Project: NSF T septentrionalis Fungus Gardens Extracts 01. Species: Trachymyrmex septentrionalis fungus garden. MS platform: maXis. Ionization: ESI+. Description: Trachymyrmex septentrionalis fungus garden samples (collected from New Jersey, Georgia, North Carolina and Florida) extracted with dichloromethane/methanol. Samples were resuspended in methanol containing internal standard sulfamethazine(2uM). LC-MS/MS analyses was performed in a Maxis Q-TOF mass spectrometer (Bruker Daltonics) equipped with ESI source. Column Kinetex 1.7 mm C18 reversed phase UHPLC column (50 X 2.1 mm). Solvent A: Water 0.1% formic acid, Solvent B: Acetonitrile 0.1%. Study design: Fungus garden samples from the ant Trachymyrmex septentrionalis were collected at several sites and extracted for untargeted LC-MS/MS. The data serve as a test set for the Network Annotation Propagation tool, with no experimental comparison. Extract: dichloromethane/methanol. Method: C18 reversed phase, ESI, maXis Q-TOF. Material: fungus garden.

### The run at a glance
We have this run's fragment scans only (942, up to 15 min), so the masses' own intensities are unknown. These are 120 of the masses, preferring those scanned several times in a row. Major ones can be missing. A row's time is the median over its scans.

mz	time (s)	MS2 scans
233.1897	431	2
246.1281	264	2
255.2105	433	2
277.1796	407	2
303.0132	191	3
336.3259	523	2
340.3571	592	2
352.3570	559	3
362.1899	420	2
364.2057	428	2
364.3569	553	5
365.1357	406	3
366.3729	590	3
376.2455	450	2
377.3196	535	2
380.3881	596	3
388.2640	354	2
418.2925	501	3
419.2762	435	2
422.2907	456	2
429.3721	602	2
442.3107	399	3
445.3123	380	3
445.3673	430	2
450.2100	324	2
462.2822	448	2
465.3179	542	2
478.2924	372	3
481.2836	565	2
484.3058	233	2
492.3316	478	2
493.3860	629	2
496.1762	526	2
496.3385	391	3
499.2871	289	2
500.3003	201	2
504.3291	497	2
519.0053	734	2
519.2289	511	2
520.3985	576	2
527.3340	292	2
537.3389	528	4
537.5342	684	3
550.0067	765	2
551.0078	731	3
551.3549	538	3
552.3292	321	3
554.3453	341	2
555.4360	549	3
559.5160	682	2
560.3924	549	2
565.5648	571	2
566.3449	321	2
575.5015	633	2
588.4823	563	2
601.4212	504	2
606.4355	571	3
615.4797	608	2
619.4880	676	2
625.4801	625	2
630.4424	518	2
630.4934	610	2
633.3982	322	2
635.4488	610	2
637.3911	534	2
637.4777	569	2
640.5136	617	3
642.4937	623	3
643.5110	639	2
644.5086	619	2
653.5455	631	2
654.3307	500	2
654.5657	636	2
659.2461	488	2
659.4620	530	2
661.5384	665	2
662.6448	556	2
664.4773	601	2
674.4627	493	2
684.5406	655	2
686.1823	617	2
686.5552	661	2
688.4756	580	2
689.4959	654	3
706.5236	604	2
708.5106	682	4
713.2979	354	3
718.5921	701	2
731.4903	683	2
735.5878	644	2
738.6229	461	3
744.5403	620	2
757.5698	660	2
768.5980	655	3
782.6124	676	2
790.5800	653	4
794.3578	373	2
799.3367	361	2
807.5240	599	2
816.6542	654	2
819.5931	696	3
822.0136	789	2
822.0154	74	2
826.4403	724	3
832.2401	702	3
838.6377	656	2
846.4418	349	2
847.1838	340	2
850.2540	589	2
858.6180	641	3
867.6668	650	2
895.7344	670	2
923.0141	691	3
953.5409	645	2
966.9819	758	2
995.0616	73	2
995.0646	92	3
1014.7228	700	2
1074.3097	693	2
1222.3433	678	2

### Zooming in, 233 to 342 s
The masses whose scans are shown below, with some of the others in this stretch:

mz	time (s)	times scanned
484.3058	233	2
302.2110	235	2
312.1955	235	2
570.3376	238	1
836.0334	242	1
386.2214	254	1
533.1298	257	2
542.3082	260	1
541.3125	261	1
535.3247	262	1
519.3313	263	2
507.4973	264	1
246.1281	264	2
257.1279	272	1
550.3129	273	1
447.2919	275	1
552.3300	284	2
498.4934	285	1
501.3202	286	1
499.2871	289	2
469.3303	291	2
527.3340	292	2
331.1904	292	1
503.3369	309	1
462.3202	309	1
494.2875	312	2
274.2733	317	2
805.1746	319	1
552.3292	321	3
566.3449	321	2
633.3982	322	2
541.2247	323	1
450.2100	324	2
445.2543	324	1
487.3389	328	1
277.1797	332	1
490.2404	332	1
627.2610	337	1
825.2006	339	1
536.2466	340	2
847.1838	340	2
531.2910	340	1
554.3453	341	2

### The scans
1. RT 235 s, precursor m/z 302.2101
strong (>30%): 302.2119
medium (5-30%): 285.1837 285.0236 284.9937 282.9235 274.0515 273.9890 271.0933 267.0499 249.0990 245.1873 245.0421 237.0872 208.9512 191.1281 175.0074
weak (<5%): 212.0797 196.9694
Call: Tentative composition C19H28NO2+. This scan alone may not settle the call.

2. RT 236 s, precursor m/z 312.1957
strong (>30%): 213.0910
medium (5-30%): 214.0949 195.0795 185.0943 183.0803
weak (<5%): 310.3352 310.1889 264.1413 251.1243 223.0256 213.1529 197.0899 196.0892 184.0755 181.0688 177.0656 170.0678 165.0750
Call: Tentative composition C20H26NO2+. This scan alone may not settle the call. (p = 0.83).
Peaks:
183.0803: C13H11O+
195.0795: C14H11O+
213.0910: C14H13O2+

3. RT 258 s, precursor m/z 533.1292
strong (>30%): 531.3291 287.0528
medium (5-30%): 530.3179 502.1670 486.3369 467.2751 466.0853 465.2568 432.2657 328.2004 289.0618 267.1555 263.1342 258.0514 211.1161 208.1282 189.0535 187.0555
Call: Tentative composition C25H25O13+. This scan alone may not settle the call. Some main peaks are unassigned, so the spectrum may be mixed.

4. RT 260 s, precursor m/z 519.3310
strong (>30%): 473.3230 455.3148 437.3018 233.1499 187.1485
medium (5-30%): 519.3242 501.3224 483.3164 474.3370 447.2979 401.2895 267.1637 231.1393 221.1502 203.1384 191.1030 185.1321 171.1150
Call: Ion formula C30H47O7+; adduct and structure open. This scan alone may not settle the call.

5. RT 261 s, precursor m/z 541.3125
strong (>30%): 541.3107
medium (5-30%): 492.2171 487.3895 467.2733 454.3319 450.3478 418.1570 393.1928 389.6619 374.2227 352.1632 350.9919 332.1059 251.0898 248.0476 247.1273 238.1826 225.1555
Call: Ion formula C30H46NaO7+; adduct and structure open. This ion alone may not settle the call.

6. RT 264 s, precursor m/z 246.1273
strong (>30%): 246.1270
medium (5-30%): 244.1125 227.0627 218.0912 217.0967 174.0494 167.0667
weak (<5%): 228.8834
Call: Tentative composition C18H16N+. This scan alone may not settle the call.

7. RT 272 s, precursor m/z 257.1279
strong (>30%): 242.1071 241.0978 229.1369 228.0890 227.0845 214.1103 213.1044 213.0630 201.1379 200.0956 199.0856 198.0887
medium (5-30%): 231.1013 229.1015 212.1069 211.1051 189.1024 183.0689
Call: Tentative composition C15H17N2O2+. This spectrum alone may not be enough to confirm it.

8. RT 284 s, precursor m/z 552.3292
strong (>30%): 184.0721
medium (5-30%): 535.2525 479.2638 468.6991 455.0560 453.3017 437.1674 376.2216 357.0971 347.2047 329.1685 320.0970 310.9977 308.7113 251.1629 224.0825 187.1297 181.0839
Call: Tentative composition C26H51NO9P+. This scan alone may not settle the call. (p = 0.78).
Peaks:
251.1629: C15H23O3+

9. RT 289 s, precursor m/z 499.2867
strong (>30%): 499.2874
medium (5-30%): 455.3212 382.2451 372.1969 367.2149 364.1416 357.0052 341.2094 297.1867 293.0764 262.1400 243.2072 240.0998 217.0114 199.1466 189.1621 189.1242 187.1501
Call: Tentative composition C24H44NaO9+. This ion alone may not settle the call.

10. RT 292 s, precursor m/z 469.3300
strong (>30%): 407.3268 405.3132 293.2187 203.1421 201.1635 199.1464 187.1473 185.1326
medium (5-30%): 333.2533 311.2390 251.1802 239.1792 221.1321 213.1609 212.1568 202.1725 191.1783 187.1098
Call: Ion formula C30H45O4+; adduct and structure open.

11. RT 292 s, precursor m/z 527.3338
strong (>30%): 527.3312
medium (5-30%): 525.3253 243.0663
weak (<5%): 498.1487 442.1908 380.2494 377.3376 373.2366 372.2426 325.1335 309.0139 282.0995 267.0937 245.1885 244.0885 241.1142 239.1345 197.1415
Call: Tentative composition C30H48NaO6+. This scan alone may not settle the call.

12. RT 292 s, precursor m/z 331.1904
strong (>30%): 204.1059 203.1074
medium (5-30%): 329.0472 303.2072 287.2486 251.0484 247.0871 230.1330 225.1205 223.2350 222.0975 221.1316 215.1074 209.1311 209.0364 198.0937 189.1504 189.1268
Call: Ion formula C20H27O4+; adduct and structure open. Some main peaks are unassigned, so the spectrum may be mixed.

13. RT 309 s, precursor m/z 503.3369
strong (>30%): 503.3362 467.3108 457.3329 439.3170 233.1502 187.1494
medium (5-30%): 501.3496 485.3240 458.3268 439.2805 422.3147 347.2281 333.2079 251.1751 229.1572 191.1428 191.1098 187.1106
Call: Ion formula C30H47O6+; adduct and structure open. This scan alone may not settle the call.

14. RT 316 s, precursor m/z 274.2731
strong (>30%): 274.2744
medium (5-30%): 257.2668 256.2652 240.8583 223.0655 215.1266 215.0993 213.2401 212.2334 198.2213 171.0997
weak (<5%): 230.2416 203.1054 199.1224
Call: Ion formula C16H36NO2+; adduct and structure open. This scan alone may not settle the call.

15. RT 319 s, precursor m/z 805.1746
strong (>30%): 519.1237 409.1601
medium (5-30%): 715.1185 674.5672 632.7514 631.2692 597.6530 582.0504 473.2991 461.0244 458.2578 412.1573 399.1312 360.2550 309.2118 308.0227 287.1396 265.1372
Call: Tentative composition C41H34NaO16+. This scan alone may not settle the call.

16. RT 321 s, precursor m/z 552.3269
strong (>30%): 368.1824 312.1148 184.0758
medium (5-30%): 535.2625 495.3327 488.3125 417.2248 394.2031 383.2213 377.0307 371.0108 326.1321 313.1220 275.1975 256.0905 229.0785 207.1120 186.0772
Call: Tentative composition C26H51NO9P+. This scan alone may not settle the call.

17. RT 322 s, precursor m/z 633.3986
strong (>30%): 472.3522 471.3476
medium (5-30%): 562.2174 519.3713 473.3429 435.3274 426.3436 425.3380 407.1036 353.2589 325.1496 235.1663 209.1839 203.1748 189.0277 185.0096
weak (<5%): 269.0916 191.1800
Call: Ion formula C36H57O9+; adduct and structure open. (p = 0.97).
Peaks:
191.1800: C14H23+
325.1496: C13H25O9+
435.3274: C30H43O2+
471.3476: C30H47O4+
473.3429: C33H45O2+

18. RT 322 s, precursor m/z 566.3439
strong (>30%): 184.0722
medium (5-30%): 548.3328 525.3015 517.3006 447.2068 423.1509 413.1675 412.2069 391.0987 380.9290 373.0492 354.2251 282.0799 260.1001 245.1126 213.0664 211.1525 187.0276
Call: Tentative composition C27H53NO9P+.

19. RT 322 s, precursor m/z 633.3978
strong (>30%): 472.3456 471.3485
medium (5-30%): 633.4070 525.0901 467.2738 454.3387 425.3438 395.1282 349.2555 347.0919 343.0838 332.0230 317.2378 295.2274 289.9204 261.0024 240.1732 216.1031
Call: Likely formula C36H56O9 ([M+H]+, ion C36H57O9+). This scan alone may not settle the call. (p = 0.72).
Peaks:
295.2274: C18H31O3+
471.3485: C30H47O4+

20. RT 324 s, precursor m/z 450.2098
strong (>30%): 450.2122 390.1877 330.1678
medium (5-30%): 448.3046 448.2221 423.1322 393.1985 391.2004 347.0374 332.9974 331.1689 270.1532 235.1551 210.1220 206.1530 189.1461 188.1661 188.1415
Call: Neutral losses: C2H4O2 to 390.1877. Tentative formulas, best first: C21H33NNaO8+ 0.12. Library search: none.

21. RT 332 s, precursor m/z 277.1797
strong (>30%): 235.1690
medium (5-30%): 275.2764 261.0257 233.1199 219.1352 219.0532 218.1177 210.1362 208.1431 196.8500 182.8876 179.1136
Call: Tentative composition C17H25O3+. Some main peaks are unassigned, so the spectrum may be mixed.

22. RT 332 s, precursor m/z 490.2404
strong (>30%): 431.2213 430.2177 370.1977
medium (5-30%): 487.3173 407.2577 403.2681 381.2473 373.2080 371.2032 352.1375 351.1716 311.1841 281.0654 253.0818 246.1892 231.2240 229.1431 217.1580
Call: Tentative composition C24H37NNaO8+.

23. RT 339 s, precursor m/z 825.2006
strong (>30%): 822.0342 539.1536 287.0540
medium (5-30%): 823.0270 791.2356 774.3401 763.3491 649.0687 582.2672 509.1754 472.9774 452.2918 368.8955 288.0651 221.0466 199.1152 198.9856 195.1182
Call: Tentative composition C43H37O17+. This scan alone may not settle the call. Some main peaks are unassigned, so the spectrum may be mixed.

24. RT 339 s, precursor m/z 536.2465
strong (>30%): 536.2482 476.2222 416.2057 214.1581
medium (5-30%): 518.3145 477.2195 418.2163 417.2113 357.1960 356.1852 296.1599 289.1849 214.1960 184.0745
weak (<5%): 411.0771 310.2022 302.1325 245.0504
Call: Tentative composition C25H39NNaO10+. This scan alone may not settle the call.

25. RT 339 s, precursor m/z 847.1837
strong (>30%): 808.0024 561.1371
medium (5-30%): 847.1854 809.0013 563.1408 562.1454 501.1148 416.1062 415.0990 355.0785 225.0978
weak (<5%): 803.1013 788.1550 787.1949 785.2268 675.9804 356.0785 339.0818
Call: Tentative composition C43H36NaO17+. Some main peaks are unassigned, so the spectrum may be mixed.

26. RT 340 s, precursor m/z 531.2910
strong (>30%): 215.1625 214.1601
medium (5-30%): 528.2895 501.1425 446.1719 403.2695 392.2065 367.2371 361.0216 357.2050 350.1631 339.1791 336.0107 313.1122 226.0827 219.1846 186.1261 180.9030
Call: Tentative composition C25H43N2O10+. This ion alone may not settle the call.

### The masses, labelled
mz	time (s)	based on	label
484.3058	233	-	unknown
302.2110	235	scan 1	tentatively C19H28NO2+
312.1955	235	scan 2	tentatively C20H26NO2+
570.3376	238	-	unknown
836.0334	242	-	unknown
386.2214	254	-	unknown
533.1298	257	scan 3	tentatively C25H25O13+ (the spectrum may be mixed)
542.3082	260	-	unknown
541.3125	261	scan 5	probably C30H46NaO7+
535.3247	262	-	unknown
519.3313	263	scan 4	probably C30H47O7+
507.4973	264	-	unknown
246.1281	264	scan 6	tentatively C18H16N+
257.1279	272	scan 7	tentatively C15H17N2O2+
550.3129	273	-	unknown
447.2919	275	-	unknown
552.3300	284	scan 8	tentatively C26H51NO9P+
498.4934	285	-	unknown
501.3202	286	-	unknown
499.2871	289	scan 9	tentatively C24H44NaO9+
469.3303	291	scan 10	probably C30H45O4+
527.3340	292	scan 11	tentatively C30H48NaO6+
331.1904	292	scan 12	probably C20H27O4+ (the spectrum may be mixed)
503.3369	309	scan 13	probably C30H47O6+
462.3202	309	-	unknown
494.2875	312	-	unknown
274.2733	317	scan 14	probably C16H36NO2+
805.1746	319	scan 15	tentatively C41H34NaO16+
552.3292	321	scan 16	tentatively C26H51NO9P+
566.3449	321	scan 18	tentatively C27H53NO9P+
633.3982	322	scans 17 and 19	probably C36H56O9 [M+H]+
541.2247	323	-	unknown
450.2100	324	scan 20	unknown
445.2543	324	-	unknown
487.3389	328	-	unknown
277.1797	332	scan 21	tentatively C17H25O3+ (the spectrum may be mixed)
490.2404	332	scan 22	tentatively C24H37NNaO8+
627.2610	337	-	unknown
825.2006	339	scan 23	tentatively C43H37O17+ (the spectrum may be mixed)
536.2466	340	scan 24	tentatively C25H39NNaO10+
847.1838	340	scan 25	tentatively C43H36NaO17+ (the spectrum may be mixed)
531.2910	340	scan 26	tentatively C25H43N2O10+
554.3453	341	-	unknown